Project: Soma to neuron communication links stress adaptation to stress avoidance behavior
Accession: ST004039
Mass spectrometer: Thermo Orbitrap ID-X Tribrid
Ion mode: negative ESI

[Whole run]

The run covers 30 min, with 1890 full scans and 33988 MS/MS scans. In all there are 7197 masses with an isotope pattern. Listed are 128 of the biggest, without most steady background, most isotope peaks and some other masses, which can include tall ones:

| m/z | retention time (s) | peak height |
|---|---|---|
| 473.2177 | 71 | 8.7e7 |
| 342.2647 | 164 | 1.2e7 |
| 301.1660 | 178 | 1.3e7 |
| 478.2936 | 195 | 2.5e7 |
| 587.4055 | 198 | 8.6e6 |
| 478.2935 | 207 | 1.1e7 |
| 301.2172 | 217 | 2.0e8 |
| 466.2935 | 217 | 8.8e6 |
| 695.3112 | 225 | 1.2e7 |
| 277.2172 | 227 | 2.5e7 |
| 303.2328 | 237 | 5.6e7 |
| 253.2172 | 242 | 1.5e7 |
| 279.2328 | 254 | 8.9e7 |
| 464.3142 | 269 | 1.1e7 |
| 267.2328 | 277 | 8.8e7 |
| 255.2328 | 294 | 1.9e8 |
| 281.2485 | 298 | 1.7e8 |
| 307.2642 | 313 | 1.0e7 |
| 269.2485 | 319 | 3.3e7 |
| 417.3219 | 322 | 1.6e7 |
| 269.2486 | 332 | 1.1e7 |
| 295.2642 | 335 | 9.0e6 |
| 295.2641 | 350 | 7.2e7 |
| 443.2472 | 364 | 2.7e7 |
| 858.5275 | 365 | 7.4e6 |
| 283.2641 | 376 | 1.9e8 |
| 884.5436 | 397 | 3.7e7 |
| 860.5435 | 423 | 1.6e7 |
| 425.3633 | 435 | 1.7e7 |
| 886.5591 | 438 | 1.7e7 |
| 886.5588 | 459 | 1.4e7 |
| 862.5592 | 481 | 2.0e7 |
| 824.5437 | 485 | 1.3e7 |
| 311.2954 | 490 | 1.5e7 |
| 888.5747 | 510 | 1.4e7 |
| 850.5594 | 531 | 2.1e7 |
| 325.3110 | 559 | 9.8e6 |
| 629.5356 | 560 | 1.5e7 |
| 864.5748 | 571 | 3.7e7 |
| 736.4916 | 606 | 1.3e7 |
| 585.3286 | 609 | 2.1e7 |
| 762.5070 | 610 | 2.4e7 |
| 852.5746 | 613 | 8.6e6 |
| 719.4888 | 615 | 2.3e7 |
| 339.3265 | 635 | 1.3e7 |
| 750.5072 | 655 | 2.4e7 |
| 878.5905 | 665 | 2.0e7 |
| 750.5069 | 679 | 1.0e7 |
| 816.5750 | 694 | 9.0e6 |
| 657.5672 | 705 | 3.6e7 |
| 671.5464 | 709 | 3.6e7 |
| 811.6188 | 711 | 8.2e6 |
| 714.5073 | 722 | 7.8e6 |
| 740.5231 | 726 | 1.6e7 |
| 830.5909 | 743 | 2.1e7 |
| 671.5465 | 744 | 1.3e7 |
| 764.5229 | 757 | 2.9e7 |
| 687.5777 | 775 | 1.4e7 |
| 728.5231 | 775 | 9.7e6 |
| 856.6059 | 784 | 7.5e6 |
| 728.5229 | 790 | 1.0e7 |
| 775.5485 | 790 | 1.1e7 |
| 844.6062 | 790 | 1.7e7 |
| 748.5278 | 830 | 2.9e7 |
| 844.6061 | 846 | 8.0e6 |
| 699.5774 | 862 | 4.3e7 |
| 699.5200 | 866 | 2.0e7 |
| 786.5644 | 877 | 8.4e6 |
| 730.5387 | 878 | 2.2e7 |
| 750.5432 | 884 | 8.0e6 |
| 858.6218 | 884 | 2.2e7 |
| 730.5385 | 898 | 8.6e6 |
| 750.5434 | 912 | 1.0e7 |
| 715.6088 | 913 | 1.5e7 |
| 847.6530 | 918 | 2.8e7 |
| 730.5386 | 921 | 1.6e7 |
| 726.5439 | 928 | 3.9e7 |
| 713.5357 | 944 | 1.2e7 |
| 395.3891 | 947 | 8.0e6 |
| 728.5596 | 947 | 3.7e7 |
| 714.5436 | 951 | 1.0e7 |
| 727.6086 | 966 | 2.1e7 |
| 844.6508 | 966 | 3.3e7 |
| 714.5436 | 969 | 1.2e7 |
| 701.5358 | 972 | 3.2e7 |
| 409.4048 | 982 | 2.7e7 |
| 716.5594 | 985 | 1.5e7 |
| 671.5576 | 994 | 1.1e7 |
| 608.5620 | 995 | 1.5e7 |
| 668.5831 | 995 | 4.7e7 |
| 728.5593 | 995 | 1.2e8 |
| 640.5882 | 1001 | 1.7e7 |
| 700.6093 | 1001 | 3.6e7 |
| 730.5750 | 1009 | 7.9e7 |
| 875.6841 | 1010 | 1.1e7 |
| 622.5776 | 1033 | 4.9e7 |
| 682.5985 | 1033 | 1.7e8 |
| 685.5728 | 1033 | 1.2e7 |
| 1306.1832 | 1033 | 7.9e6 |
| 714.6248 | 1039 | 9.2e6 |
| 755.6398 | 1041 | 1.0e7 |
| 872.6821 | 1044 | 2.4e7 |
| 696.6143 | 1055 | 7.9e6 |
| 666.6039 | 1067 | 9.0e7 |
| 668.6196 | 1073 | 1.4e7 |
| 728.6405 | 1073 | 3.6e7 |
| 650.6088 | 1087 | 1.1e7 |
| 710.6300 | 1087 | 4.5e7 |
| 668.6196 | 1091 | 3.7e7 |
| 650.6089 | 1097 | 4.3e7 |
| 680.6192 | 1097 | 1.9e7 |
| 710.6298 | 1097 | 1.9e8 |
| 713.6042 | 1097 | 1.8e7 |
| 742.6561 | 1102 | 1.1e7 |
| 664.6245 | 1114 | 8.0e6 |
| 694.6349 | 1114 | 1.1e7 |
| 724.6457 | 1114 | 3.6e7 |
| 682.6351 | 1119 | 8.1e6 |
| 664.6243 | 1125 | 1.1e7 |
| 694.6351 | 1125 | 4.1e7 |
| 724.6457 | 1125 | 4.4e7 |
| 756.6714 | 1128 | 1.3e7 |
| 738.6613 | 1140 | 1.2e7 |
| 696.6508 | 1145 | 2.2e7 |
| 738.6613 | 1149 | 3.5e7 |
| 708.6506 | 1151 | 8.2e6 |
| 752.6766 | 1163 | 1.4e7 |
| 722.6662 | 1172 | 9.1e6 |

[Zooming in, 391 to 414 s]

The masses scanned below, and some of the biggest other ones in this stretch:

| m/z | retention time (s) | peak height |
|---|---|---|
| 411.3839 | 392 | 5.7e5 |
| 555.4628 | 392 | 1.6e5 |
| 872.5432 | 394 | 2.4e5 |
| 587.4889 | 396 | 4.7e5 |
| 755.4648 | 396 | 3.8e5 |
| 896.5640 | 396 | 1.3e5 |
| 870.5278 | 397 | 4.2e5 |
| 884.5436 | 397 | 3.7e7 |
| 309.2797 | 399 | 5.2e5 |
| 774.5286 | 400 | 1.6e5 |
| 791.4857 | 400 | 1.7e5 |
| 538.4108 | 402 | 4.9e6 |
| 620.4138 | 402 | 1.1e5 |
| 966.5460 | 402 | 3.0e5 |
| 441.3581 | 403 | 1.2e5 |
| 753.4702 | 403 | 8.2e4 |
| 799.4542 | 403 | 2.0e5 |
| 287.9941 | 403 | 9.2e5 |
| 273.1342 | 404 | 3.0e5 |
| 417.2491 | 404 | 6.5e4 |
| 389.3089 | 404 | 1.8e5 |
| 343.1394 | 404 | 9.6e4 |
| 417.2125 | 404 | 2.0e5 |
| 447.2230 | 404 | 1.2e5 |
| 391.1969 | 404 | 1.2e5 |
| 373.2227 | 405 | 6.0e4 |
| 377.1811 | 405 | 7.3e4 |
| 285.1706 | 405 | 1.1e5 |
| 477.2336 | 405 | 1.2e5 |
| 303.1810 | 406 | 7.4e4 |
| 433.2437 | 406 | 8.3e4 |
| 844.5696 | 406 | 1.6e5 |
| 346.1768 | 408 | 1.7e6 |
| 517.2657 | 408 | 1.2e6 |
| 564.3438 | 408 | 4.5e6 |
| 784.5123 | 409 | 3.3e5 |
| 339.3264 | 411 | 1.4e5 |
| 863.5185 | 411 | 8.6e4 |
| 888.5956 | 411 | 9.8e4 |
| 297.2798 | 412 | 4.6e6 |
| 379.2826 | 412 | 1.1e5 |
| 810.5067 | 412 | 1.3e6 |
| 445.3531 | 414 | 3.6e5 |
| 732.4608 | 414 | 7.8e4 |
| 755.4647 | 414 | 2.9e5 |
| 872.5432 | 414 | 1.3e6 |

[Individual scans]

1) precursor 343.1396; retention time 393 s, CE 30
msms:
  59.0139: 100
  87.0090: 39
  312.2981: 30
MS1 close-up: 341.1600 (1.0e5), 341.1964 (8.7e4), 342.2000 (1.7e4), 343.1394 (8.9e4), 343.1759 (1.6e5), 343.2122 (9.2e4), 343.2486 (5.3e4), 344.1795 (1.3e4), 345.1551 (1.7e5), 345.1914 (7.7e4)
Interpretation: Tentative composition C16H23O8-. This scan alone may not settle the call. Confidence 0.89. The spectrum may be mixed.
Fragment ions: 59.0139 C2H3O2- | 87.0090 C3H3O3-

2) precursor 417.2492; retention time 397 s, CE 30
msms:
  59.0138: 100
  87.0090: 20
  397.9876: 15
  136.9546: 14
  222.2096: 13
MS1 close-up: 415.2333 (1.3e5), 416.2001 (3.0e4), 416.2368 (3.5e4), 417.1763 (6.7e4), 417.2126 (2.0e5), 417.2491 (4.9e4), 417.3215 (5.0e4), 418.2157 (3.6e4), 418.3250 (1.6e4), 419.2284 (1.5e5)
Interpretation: Tentative composition C21H37O8-. Confidence 0.64. The spectrum may be mixed.
Fragment ions: 59.0138 C2H3O2- | 87.0090 C3H3O3-

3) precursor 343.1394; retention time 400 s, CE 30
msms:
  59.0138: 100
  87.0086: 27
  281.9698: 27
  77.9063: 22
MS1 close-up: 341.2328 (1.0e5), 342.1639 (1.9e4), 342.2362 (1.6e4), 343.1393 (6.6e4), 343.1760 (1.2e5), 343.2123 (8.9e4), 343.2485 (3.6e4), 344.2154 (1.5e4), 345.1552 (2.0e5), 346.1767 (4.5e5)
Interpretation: Composition C16H23O8-; not identified further. Confidence 0.91.
Fragment ions: 59.0138 C2H3O2- | 87.0086 C3H3O3-

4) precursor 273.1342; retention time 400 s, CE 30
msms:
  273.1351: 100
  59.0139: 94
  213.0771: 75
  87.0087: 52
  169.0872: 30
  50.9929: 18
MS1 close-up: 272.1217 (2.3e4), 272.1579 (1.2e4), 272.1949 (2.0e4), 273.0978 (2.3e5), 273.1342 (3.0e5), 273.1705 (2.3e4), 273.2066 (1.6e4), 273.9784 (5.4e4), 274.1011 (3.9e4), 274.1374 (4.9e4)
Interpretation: Tentative composition C13H21O6-. Confidence 0.53.
Fragment ions: 59.0139 C2H3O2- | 87.0087 C3H3O3- | 169.0872 C9H13O3- | 213.0771 C10H13O5- (loss of C3H8O) | 273.1351 precursor

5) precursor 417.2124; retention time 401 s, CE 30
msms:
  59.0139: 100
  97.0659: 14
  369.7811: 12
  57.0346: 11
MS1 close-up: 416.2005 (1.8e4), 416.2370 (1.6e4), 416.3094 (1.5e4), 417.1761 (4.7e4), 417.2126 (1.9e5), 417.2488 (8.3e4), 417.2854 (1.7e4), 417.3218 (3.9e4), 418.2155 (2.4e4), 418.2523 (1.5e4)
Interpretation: Tentative composition C20H33O9-. This scan alone may not settle the call. Confidence 0.89.
Fragment ions: 57.0346 C3H5O- | 59.0139 C2H3O2- | 97.0659 C6H9O-

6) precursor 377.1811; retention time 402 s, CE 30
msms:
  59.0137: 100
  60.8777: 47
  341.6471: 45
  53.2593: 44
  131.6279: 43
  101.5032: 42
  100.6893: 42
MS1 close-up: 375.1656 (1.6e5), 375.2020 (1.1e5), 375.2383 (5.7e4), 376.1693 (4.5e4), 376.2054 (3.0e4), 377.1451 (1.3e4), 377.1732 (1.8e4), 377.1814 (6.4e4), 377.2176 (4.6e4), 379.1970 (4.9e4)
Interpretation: Composition C17H29O9-; not identified further. This scan alone may not settle the call. Some main peaks are unassigned, so the spectrum may be mixed. The spectrum may be mixed.

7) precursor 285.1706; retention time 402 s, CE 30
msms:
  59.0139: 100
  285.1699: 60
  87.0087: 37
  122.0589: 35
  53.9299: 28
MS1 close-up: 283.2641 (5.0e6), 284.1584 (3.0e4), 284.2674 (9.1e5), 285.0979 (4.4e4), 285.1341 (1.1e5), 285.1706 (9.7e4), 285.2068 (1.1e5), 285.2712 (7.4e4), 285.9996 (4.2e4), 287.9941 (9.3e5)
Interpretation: Tentative composition C15H25O5-. Confidence 0.85. The spectrum may be mixed.
Fragment ions: 59.0139 C2H3O2- | 87.0087 C3H3O3- | 285.1699 precursor

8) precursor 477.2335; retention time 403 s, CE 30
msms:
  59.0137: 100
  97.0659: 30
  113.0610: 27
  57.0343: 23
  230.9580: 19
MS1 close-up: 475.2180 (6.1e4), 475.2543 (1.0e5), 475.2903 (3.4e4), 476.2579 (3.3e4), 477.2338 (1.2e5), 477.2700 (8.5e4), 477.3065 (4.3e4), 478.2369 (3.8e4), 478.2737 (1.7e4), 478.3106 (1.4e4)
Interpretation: Tentative composition C22H37O11-. Confidence 0.68. The spectrum may be mixed.
Fragment ions: 57.0343 C3H5O- | 59.0137 C2H3O2- | 97.0659 C6H9O- | 113.0610 C6H9O2-

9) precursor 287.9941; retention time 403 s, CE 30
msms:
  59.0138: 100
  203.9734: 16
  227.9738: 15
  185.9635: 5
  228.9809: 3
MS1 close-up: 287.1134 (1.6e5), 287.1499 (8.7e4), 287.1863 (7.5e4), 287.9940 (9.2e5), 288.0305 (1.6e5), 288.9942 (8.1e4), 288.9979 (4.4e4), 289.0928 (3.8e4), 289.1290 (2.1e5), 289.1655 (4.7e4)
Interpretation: Neutral losses: C2H4O2 to 227.9738. Formula candidates: C6H11NO8PS- 0.71. If right, neutral C6H12NO8PS, [M-H]-. If C6H11NO8PS-: assigned ions: 227.9738 C4H7NO6PS-, 203.9734 C2H7NO6PS-, 185.9635 C2H5NO5PS-, 59.0138 C2H3O2-. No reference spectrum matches.

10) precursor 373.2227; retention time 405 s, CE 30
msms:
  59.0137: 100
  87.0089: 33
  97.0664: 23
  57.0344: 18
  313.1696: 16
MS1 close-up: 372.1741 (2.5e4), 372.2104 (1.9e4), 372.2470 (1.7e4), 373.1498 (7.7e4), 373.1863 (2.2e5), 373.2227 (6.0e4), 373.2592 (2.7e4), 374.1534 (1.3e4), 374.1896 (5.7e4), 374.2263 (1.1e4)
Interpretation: Composition C19H33O7-; not identified further. Confidence 0.97.
Fragment ions: 57.0344 C3H5O- | 59.0137 C2H3O2- | 87.0089 C3H3O3- | 97.0664 C6H9O-

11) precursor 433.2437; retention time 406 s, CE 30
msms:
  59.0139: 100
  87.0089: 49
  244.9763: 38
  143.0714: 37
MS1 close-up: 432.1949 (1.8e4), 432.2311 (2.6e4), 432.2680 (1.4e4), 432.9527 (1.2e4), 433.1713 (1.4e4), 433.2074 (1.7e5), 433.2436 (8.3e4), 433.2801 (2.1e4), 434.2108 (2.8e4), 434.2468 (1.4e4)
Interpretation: Composition C21H37O9-; not identified further. This ion alone may not settle the call. Confidence 0.93.
Fragment ions: 59.0139 C2H3O2- | 87.0089 C3H3O3- | 143.0714 C7H11O3-

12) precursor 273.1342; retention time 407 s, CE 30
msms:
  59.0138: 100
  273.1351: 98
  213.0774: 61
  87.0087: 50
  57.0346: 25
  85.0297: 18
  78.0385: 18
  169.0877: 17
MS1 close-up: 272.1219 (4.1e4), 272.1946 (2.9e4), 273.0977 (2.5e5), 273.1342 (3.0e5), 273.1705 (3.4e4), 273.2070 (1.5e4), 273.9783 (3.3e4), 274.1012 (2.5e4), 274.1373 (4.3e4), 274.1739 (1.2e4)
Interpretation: Composition C13H21O6-; not identified further. Confidence 1.00.
Fragment ions: 57.0346 C3H5O- | 59.0138 C2H3O2- | 85.0297 C4H5O2- | 87.0087 C3H3O3- | 169.0877 C9H13O3- | 213.0774 C10H13O5- (loss of C3H8O) | 273.1351 precursor

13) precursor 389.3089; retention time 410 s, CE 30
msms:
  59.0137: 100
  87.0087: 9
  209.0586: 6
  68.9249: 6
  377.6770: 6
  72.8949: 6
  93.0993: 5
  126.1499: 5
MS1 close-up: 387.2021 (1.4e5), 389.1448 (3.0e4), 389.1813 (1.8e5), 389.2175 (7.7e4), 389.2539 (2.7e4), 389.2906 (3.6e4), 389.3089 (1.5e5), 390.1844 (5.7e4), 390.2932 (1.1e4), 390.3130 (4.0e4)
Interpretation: Formula candidates: C22H45O3S- 0.47. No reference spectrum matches. The spectrum may be mixed.

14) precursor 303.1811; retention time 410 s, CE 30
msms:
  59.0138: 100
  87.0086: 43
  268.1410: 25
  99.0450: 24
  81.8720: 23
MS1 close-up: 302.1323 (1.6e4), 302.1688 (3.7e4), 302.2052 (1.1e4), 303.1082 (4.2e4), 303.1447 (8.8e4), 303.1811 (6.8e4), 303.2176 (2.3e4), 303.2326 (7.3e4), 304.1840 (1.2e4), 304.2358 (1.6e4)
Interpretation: Composition C15H27O6-; not identified further. Confidence 0.95.
Fragment ions: 59.0138 C2H3O2- | 87.0086 C3H3O3- | 99.0450 C5H7O2-

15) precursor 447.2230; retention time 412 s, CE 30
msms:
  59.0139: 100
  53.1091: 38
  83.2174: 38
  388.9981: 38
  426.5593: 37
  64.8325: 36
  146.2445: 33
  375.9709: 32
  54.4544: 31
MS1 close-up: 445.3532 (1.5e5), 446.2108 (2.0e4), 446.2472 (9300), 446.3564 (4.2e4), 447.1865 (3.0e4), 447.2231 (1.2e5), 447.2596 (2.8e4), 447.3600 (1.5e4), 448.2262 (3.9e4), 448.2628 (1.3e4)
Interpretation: Tentative composition C21H35O10-. Some main peaks are unassigned, so the spectrum may be mixed.

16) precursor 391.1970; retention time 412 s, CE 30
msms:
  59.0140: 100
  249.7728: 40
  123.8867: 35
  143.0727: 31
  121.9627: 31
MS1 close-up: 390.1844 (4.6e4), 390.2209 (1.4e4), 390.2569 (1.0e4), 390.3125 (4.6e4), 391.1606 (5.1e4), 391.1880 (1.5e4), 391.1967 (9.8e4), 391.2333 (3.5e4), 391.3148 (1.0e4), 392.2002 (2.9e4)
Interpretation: Tentative composition C18H31O9-. This scan alone may not settle the call. The spectrum may be mixed.

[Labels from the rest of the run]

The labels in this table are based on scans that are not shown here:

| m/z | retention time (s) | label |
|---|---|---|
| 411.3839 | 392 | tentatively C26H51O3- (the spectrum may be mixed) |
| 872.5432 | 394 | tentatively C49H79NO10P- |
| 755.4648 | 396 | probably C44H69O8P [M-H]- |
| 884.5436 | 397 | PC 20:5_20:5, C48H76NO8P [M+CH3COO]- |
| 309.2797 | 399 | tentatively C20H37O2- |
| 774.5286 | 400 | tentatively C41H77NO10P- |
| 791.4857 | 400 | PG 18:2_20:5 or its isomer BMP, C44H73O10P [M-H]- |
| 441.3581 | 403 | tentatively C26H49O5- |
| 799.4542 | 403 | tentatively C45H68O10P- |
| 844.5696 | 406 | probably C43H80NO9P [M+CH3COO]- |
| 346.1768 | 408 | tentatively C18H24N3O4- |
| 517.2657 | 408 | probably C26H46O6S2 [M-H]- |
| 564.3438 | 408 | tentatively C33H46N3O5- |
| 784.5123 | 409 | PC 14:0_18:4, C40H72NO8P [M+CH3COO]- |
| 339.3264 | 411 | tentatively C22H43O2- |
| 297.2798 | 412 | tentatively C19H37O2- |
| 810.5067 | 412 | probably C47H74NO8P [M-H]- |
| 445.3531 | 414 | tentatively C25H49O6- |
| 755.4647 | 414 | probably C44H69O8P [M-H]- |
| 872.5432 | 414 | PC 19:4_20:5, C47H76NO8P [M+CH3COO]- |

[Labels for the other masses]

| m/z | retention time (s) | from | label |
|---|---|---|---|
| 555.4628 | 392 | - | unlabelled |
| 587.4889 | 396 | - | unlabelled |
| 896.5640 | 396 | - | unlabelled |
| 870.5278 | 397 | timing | probably [M+HCOO]- of the molecule that gives 884.5436 (PC 20:5_20:5) |
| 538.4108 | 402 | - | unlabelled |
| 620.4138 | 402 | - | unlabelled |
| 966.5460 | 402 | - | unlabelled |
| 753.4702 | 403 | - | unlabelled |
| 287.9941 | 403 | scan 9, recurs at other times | unlabelled (perhaps background, or a peak's tail) |
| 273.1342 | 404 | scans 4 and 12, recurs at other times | tentatively C13H21O6- (perhaps background, or a peak's tail) |
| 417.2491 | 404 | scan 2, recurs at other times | tentatively C21H37O8- (the spectrum may be mixed) (perhaps background, or a peak's tail) |
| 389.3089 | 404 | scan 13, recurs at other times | unlabelled (perhaps background, or a peak's tail) |
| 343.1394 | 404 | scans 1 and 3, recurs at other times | tentatively C16H23O8- (the spectrum may be mixed) (perhaps background, or a peak's tail) |
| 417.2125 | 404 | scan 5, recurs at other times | tentatively C20H33O9- (perhaps background, or a peak's tail) |
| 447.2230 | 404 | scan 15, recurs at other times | tentatively C21H35O10- (the spectrum may be mixed) (perhaps background, or a peak's tail) |
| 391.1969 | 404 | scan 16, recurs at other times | tentatively C18H31O9- (the spectrum may be mixed) (perhaps background, or a peak's tail) |
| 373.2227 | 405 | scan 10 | C19H33O7- |
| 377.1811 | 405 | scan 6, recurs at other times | probably C17H29O9- (the spectrum may be mixed) (perhaps background, or a peak's tail) |
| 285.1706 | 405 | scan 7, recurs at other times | tentatively C15H25O5- (the spectrum may be mixed) (perhaps background, or a peak's tail) |
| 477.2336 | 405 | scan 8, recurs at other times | tentatively C22H37O11- (the spectrum may be mixed) (perhaps background, or a peak's tail) |
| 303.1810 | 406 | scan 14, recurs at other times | C15H27O6- (perhaps background, or a peak's tail) |
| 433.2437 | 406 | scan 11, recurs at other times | probably C21H37O9- (perhaps background, or a peak's tail) |
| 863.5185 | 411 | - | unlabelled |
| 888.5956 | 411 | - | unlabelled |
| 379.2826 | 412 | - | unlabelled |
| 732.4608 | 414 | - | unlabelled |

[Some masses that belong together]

- At 397 s, 2 masses probably come from one molecule, PC 20:5_20:5 (C48H76NO8P): 884.5436 [M+CH3COO]- and 870.5278 [M+HCOO]-.